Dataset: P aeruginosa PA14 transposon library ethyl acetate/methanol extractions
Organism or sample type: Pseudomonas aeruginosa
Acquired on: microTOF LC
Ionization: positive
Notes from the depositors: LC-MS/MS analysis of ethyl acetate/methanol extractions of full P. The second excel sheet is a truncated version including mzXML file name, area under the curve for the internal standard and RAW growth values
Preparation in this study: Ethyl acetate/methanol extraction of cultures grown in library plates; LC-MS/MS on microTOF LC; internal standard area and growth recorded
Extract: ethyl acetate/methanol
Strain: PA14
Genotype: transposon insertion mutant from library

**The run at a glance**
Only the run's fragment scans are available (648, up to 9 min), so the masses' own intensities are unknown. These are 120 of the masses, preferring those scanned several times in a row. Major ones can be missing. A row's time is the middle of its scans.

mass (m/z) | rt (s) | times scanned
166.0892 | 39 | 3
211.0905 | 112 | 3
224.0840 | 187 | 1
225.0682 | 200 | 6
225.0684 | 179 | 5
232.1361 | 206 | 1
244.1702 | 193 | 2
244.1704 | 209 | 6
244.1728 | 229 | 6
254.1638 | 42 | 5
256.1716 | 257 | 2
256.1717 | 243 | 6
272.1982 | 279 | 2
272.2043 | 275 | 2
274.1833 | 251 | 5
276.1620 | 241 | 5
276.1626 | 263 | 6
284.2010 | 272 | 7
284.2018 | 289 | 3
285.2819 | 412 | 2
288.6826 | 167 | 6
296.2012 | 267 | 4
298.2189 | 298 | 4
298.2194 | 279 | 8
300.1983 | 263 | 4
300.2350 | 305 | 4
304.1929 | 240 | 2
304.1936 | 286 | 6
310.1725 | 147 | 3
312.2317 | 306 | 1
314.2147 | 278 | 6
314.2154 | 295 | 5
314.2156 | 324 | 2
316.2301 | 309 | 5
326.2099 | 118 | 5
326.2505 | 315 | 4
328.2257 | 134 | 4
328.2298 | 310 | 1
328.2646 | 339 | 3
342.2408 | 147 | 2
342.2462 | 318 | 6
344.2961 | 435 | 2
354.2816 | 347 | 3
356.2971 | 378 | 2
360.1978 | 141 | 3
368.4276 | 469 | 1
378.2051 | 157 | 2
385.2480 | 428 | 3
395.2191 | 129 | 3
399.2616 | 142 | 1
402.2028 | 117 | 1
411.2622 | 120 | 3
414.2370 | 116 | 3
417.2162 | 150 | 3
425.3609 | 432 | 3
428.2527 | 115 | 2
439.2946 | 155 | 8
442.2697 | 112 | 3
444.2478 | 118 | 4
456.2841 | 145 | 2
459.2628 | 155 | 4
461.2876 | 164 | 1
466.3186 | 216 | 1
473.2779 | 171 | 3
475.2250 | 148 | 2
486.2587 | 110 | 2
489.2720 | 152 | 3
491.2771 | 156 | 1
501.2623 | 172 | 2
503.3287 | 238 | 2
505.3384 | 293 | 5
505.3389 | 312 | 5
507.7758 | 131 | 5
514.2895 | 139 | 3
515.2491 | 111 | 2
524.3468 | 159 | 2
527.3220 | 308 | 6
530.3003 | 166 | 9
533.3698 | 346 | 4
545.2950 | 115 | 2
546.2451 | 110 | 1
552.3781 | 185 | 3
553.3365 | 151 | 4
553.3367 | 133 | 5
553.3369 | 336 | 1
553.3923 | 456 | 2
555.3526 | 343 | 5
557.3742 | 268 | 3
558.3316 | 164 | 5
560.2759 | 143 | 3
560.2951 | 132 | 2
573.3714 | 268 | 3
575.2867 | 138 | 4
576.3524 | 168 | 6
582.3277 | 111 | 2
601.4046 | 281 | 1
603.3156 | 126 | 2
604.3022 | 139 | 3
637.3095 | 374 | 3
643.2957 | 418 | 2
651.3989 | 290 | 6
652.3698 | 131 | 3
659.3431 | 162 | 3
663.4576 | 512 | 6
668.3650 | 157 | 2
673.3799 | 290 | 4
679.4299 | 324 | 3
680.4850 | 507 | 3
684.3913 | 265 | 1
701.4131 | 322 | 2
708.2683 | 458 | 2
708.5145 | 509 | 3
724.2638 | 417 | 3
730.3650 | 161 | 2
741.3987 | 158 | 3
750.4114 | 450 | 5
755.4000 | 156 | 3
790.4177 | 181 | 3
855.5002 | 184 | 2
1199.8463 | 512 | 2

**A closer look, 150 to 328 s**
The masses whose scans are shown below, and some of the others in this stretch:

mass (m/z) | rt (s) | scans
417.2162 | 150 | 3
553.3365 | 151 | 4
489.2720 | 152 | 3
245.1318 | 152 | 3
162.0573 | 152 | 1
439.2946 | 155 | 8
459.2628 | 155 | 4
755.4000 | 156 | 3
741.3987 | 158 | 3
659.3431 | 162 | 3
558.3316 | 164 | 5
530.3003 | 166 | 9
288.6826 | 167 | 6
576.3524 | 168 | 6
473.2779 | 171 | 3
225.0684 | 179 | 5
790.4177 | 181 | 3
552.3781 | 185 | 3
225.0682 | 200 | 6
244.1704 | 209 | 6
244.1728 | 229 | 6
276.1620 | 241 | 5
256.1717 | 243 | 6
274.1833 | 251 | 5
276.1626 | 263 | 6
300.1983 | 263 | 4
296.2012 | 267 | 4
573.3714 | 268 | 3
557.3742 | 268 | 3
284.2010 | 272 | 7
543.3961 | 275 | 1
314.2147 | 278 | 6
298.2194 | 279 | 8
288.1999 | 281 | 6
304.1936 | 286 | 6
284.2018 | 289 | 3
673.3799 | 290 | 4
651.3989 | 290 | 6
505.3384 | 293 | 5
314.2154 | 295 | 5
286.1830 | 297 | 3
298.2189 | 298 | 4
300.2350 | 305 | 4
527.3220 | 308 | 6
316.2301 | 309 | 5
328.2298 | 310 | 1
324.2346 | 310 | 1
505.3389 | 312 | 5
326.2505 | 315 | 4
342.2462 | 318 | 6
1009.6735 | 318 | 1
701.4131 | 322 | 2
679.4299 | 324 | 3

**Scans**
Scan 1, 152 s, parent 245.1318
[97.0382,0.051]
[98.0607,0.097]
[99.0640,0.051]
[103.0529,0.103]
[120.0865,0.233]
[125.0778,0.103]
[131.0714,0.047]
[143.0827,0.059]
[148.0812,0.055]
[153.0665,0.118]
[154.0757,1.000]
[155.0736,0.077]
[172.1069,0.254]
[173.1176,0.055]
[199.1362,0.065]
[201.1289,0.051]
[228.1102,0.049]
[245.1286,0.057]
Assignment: Best ion formula, uncertain: C14H17N2O2+. This scan alone may not settle the call. Much of the strong signal is not assigned to this ion.

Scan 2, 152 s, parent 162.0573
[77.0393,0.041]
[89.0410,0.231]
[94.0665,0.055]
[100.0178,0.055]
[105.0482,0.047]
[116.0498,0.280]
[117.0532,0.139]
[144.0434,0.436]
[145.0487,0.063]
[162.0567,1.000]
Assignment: Best ion formula, uncertain: C6H12NO2S+. This scan alone may not settle the call.

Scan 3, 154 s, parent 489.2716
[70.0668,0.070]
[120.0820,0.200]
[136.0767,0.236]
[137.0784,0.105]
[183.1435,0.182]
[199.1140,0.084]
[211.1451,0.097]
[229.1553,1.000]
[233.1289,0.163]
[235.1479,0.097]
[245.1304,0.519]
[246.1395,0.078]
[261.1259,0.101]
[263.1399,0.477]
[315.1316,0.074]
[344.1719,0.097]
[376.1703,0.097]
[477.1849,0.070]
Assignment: Best ion formula, uncertain: C25H37N4O6+. This scan alone may not settle the call. Estimated probability 0.73.
Peak formulas, by exact mass: m/z 70.0668 C4H8N+; m/z 120.0820 C8H10N+; m/z 136.0767 C8H10NO+; m/z 199.1140 C14H15O+; m/z 211.1451 C11H19N2O2+; m/z 229.1553 C11H21N2O3+; m/z 233.1289 C13H17N2O2+; m/z 235.1479 C18H19+
Candidates for C25H36N4O6 [M+H]+, with the chance of each: CC(C)CC(N)C(=O)N1CCCC1C(=O)NC(Cc1ccc(O)cc1)C(=O)N1CCCC1C(=O)O, p=0.21; CCC(C)C(N)C(=O)N1CCCC1C(=O)NC(Cc1ccc(O)cc1)C(=O)N1CCCC1C(=O)O (in silico), p=0.03; other, p=0.76

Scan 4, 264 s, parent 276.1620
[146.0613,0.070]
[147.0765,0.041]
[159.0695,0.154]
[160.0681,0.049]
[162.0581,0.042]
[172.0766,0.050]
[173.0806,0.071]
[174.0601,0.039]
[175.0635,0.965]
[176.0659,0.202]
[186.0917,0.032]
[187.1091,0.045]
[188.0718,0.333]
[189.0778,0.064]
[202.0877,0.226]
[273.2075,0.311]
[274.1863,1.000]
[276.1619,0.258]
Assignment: Likely formula C16H21NO3 ([M+H]+, ion C16H22NO3+). This scan alone may not settle the call. Estimated probability 0.75.
Peak formulas, by exact mass: m/z 146.0613 C9H8NO+; m/z 172.0766 C11H10NO+; m/z 188.0718 C11H10NO2+ (loss of C5H12O); m/z 202.0877 C12H12NO2+ (loss of C4H10O); m/z 276.1619 C16H22NO3+ precursor
Candidates, with the chance of each: 2-heptyl-1,3-dihydroxyquinolin-4-one, CCCCCCCc1c(O)c(=O)c2ccccc2n1O as [M+H]+, p=0.11; 1-hydroxy-2-(7-hydroxyheptyl)quinolin-1-ium-4-ol, OCCCCCCCc1cc(O)c2ccccc2[n+]1O as [M+H]+, p=0.09; 3-hydroxy-2-(7-hydroxyheptyl)-1H-quinolin-4-one, OCCCCCCCc1nc2ccccc2c(O)c1O as [M+H]+ (in silico), p=0.09; other, p=0.71

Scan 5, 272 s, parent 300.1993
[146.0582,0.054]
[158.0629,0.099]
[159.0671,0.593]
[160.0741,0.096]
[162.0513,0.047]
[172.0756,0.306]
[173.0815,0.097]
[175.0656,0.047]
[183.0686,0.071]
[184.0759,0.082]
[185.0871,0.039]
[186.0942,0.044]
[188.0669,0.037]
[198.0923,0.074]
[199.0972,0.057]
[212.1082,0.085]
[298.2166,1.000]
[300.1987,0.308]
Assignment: Likely formula C19H25NO2 ([M+H]+, ion C19H26NO2+).

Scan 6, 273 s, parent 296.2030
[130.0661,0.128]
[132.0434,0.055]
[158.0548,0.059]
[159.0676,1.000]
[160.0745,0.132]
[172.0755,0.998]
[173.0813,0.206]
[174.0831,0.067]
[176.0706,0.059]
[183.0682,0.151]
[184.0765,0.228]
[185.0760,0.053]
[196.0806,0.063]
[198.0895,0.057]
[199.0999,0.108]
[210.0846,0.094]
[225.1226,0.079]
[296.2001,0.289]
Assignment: Best ion formula, uncertain: C20H26NO+. This scan alone may not settle the call. Estimated probability 0.88.
Peak formulas, by exact mass: m/z 130.0661 C9H8N+; m/z 132.0434 C8H6NO+; m/z 160.0745 C10H10NO+; m/z 172.0755 C11H10NO+; m/z 184.0765 C12H10NO+; m/z 198.0895 C13H12NO+ (loss of C7H14); m/z 296.2001 C20H26NO+ precursor

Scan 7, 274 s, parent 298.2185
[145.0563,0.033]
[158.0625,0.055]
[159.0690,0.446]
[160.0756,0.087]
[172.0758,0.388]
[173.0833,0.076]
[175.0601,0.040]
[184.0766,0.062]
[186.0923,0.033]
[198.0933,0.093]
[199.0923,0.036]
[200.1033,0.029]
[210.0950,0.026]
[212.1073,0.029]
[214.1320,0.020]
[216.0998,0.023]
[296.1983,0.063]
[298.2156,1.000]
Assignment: Tentatively CCCCCCCCC=CCc1cc(=O)c2ccccc2[nH]1 or a related isomer (C20H27NO, [M+H]+). Estimated probability 0.51. Class: Quinolines and derivatives.
Peak formulas, by exact mass: m/z 160.0756 C10H10NO+; m/z 172.0758 C11H10NO+; m/z 184.0766 C12H10NO+; m/z 186.0923 C12H12NO+; m/z 198.0933 C13H12NO+; m/z 212.1073 C14H14NO+ (loss of C6H14); m/z 298.2156 C20H28NO+ precursor

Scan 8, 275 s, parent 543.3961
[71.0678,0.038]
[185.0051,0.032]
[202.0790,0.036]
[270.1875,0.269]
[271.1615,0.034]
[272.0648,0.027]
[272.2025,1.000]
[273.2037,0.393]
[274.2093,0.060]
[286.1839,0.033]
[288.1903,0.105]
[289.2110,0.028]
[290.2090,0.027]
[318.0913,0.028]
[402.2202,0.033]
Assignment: Best ion formula, uncertain: C36H51N2O2+. Estimated probability 0.82.
Peak formulas, by exact mass: m/z 270.1875 C18H24NO+; m/z 272.2025 C18H26NO+

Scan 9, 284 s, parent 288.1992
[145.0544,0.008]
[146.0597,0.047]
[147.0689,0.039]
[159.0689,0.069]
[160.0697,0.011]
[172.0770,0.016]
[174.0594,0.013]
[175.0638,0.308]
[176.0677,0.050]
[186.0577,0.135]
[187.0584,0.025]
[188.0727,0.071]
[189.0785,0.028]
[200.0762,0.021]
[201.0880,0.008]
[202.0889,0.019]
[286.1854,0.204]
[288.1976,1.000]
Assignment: Reads as calcium adduct ion (CaC17H30N+). Estimated probability 0.56.

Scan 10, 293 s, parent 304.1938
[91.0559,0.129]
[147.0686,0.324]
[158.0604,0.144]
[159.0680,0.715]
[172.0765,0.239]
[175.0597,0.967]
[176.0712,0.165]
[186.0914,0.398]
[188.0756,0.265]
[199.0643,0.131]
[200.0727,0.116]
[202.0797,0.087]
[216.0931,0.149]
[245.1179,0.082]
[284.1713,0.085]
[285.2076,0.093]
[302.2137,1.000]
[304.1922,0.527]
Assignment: Best ion formula, uncertain: C18H26NO3+. This scan alone may not settle the call.

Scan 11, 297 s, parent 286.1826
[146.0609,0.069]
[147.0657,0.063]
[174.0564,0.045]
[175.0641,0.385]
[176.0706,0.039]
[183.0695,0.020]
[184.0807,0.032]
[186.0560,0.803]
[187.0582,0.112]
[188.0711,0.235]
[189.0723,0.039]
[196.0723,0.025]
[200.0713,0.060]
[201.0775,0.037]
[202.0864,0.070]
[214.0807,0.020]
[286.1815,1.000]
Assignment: Reads as calcium adduct ion (CaC15H29NNa+). Estimated probability 0.79.

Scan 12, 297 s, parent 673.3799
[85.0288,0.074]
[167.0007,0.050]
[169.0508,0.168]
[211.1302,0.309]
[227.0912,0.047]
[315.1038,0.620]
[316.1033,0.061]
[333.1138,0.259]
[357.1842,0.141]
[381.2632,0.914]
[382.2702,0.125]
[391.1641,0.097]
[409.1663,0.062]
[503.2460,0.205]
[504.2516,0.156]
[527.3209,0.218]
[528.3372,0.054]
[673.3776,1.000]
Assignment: Tentatively Rha-Rha-C10-C10, CCCCCCCC(CC(=O)O)OC(=O)CC(CCCCCCC)OC1OC(C)C(O)C(O)C1OC1OC(C)C(O)C(O)C1O or a related isomer (C32H58O13, [M+Na]+). Estimated probability 0.63. Class: Fatty Acyls.
Peak formulas, by exact mass: m/z 85.0288 C4H5O2+; m/z 169.0508 C8H9O4+; m/z 211.1302 C10H20NaO3+; m/z 391.1641 C17H27O10+; m/z 673.3776 C32H58NaO13+ precursor

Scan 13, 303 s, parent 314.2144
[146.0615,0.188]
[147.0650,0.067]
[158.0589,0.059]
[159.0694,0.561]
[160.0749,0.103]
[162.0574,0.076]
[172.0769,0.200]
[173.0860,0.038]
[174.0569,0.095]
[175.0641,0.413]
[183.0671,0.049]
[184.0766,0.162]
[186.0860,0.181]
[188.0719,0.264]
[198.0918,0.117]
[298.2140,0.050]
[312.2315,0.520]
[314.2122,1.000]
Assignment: Likely formula C20H27NO2 ([M+H]+, ion C20H28NO2+). Estimated probability 0.70.
Peak formulas, by exact mass: m/z 146.0615 C9H8NO+; m/z 158.0589 C10H8NO+; m/z 172.0769 C11H10NO+; m/z 174.0569 C10H8NO2+; m/z 184.0766 C12H10NO+; m/z 188.0719 C11H10NO2+; m/z 198.0918 C13H12NO+; m/z 314.2122 C20H28NO2+ precursor
Candidates for C20H27NO2 [M+H]+, with the chance of each: 1-hydroxy-2-[(Z)-undec-4-enyl]quinolin-4-one, CCCCCCC=CCCCc1cc(=O)c2ccccc2n1O, p=0.07; 1-methoxy-3-methyl-2-[(E)-non-2-enyl]quinolin-4-one, CCCCCCC=CCc1c(C)c(=O)c2ccccc2n1OC, p=0.05; other, p=0.88

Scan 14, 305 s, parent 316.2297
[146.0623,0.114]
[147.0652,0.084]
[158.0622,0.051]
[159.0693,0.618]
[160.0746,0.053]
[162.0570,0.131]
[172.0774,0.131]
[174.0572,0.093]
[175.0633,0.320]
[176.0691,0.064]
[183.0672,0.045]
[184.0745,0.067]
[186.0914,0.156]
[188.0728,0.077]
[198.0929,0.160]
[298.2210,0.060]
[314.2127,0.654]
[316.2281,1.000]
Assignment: Likely formula C20H29NO2 ([M+H]+, ion C20H30NO2+).

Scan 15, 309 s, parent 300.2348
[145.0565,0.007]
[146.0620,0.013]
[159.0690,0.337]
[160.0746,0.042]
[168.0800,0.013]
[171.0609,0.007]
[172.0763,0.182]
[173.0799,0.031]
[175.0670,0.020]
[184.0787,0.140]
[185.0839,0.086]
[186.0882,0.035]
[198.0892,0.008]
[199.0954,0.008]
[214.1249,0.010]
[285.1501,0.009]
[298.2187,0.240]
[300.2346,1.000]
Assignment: Likely 2-Undecyl-4(1H)-quinolinone, CCCCCCCCCCCc1cc(=O)c2ccccc2[nH]1 or a close isomer (C20H29NO, [M+H]+).

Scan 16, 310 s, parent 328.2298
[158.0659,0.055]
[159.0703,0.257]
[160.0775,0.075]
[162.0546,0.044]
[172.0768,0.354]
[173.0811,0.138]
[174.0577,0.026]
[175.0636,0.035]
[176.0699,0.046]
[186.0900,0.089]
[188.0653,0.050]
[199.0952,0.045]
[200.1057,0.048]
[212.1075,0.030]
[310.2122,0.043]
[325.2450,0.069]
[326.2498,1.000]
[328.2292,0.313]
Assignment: Likely formula C21H29NO2 ([M+H]+, ion C21H30NO2+). Much of the strong signal is not assigned to this ion.

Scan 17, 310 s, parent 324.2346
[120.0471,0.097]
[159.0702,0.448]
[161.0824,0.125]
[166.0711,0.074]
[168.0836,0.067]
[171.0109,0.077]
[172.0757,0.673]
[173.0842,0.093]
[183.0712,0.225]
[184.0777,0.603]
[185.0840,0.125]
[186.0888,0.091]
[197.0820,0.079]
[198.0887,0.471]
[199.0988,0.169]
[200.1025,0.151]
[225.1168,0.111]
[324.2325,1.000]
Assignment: Best ion formula, uncertain: C22H30NO+. Estimated probability 0.75.
Peak formulas, by exact mass: m/z 172.0757 C11H10NO+; m/z 184.0777 C12H10NO+; m/z 324.2325 C22H30NO+ precursor

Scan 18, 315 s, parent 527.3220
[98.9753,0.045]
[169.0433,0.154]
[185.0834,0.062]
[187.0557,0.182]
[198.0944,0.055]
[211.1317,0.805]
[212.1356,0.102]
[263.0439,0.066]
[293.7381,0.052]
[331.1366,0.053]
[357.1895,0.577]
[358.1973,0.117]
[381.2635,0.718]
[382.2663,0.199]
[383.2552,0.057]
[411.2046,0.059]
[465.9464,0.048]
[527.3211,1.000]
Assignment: Likely Rha-C10-C10, CCCCCCCC(CC(=O)O)OC(=O)CC(CCCCCCC)OC1OC(C)C(O)C(O)C1O or a close isomer (C26H48O9, [M+Na]+). Estimated probability 0.78. Class: Fatty Acyls.

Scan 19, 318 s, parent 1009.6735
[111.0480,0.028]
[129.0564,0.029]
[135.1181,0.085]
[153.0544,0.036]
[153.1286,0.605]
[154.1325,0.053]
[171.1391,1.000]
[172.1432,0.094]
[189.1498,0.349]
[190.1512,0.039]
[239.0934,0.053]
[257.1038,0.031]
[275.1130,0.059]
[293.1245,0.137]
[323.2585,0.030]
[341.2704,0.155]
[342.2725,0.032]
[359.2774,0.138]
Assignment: Tentatively Rha-C10-C10, CCCCCCCC(CC(=O)O)OC(=O)CC(CCCCCCC)OC1OC(C)C(O)C(O)C1O or a related isomer (C26H48O9, [2M+H]+). This ion alone may not settle the call. Estimated probability 0.62.
Peak formulas, by exact mass: m/z 135.1181 C10H15+; m/z 153.1286 C10H17O+; m/z 171.1391 C10H19O2+; m/z 189.1498 C10H21O3+; m/z 239.0934 C12H15O5+; m/z 275.1130 C12H19O7+; m/z 293.1245 C12H21O8+; m/z 341.2704 C20H37O4+

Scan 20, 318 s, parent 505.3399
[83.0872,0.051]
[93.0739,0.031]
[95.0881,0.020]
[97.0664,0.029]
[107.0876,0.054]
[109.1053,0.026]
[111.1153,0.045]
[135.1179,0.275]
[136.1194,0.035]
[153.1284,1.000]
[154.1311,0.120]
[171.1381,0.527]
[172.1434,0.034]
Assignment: Appears at about the same time as scan 18, and together they fit one molecule, C26H48O9, as [M+Na]+ there and [M+H]+ here. Likely Rha-C10-C10, CCCCCCCC(CC(=O)O)OC(=O)CC(CCCCCCC)OC1OC(C)C(O)C(O)C1O or a close isomer (C26H48O9, [M+H]+). Estimated probability 0.80. Class: Fatty Acyls.
Peak formulas, by exact mass: m/z 83.0872 C6H11+; m/z 111.1153 C8H15+; m/z 135.1179 C10H15+; m/z 153.1284 C10H17O+; m/z 171.1381 C10H19O2+

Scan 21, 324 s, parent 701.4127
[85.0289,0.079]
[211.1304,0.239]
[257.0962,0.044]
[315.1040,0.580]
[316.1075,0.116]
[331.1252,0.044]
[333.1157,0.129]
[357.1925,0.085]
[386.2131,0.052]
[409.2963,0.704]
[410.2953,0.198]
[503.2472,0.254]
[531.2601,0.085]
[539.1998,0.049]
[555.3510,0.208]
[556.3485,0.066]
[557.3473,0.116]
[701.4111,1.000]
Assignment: Likely formula C34H62O13 ([M+Na]+, ion C34H62NaO13+). Estimated probability 0.94.
Peak formulas, by exact mass: m/z 85.0289 C4H5O2+; m/z 331.1252 C11H23O11+; m/z 555.3510 C28H52NaO9+; m/z 701.4111 C34H62NaO13+ precursor

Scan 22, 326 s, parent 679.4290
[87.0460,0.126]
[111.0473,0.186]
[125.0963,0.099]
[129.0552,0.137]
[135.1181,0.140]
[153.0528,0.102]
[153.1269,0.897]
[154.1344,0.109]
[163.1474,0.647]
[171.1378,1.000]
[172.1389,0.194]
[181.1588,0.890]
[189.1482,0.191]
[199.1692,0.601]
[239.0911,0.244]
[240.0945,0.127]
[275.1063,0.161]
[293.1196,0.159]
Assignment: Comes out with scan 21, and the two masses fit one molecule, C34H62O13, as [M+Na]+ there and [M+H]+ here. Tentatively CCCCCCCCCC(CC(=O)OC(CCCCCCC)CC(=O)O)OC1OC(C)C(O)C(O)C1OC1OC(C)C(O)C(O)C1O or a related isomer (C34H62O13, [M+H]+). Estimated probability 0.52. Class: Fatty Acyls.
Peak formulas, by exact mass: m/z 125.0963 C8H13O+; m/z 129.0552 C6H9O3+; m/z 135.1181 C10H15+; m/z 153.0528 C8H9O3+; m/z 153.1269 C10H17O+; m/z 163.1474 C12H19+; m/z 171.1378 C10H19O2+; m/z 181.1588 C12H21O+; m/z 189.1482 C10H21O3+; m/z 199.1692 C12H23O2+; m/z 239.0911 C12H15O5+; m/z 275.1063 C19H15O2+
Candidates for C34H62O13 [M+H]+, with the chance of each: CCCCCCCCCC(CC(=O)OC(CCCCCCC)CC(=O)O)OC1OC(C)C(O)C(O)C1OC1OC(C)C(O)C(O)C1O, p=0.18; CCCCCCCCCC(CC(=O)O)OC(=O)CC(CCCCCCC)OC1OC(C)C(O)C(O)C1OC1OC(C)C(O)C(O)C1O, p=0.14; other, p=0.68

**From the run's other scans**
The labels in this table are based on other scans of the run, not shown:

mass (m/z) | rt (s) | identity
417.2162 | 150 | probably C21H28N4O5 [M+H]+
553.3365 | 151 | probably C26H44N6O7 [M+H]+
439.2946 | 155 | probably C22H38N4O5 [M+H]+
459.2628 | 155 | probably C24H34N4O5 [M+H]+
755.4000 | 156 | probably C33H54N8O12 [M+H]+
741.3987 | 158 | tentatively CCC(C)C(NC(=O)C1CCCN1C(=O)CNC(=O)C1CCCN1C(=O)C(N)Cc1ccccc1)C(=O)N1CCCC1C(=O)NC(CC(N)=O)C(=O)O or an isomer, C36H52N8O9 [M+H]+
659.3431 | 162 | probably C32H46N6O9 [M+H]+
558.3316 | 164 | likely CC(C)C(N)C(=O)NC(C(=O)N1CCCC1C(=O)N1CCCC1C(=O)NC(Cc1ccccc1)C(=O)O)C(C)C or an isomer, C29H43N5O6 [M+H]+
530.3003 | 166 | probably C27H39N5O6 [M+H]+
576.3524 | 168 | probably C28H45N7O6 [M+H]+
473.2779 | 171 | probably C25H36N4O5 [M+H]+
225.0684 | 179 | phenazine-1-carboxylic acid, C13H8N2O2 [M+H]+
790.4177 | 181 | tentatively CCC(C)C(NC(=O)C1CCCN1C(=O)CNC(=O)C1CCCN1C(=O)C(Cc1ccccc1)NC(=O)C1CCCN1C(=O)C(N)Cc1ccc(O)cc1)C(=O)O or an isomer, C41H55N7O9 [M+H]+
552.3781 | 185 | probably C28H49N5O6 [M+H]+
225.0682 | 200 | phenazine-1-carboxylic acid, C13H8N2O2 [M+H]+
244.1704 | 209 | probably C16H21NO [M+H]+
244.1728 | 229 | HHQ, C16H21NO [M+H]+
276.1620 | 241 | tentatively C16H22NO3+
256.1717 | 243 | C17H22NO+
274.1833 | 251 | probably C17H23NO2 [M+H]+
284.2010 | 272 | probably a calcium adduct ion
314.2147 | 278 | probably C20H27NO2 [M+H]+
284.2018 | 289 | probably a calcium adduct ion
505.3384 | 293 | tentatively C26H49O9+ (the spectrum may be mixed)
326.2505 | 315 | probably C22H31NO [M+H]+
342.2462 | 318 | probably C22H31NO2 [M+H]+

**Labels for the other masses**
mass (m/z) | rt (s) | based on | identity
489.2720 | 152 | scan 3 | tentatively C25H37N4O6+
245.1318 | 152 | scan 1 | tentatively C14H17N2O2+ (the spectrum may be mixed)
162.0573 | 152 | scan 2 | tentatively C6H12NO2S+
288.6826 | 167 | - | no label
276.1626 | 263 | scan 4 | probably C16H21NO3 [M+H]+
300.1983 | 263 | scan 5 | probably C19H25NO2 [M+H]+
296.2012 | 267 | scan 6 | tentatively C20H26NO+
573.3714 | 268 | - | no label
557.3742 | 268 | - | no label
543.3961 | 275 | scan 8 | tentatively C36H51N2O2+
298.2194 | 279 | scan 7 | tentatively CCCCCCCCC=CCc1cc(=O)c2ccccc2[nH]1 or an isomer, C20H27NO [M+H]+
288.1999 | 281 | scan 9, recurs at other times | probably a calcium adduct ion (perhaps background, or a peak's tail)
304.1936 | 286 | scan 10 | tentatively C18H26NO3+
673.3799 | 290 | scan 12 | tentatively Rha-Rha-C10-C10 or an isomer, C32H58O13 [M+Na]+
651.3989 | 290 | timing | probably [M+H]+ of the molecule that gives 673.3799 (tentatively Rha-Rha-C10-C10 or an isomer)
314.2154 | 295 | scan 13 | probably C20H27NO2 [M+H]+
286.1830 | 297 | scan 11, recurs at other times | probably a calcium adduct ion (perhaps background, or a peak's tail)
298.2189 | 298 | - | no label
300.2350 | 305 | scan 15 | likely 2-Undecyl-4(1H)-quinolinone or an isomer, C20H29NO [M+H]+
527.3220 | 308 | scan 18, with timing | probably [M+Na]+ of the molecule that gives 505.3389 (likely Rha-C10-C10 or an isomer)
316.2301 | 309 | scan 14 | probably C20H29NO2 [M+H]+
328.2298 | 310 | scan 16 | probably C21H29NO2 [M+H]+ (the spectrum may be mixed)
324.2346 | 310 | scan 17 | tentatively C22H30NO+
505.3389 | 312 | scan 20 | likely Rha-C10-C10 or an isomer, C26H48O9 [M+H]+
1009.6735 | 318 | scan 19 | tentatively Rha-C10-C10 or an isomer, C26H48O9 [2M+H]+
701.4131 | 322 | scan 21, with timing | probably [M+Na]+ of the molecule that gives 679.4299 (C34H62O13)
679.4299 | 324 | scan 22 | tentatively CCCCCCCCCC(CC(=O)OC(CCCCCCC)CC(=O)O)OC1OC(C)C(O)C(O)C1OC1OC(C)C(O)C(O)C1O or an isomer, C34H62O13 [M+H]+

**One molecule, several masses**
- At 290 s, 2 masses probably come from one molecule, tentatively Rha-Rha-C10-C10 or an isomer (C32H58O13): 673.3799 [M+Na]+ and 651.3989 [M+H]+.
- At 312 s, 2 masses probably come from one molecule, likely Rha-C10-C10 or an isomer (C26H48O9): 505.3389 [M+H]+ and 527.3220 [M+Na]+.
- At 324 s, 2 masses probably come from one molecule, tentatively CCCCCCCCCC(CC(=O)OC(CCCCCCC)CC(=O)O)OC1OC(C)C(O)C(O)C1OC1OC(C)C(O)C(O)C1O or an isomer (C34H62O13): 679.4299 [M+H]+ and 701.4131 [M+Na]+.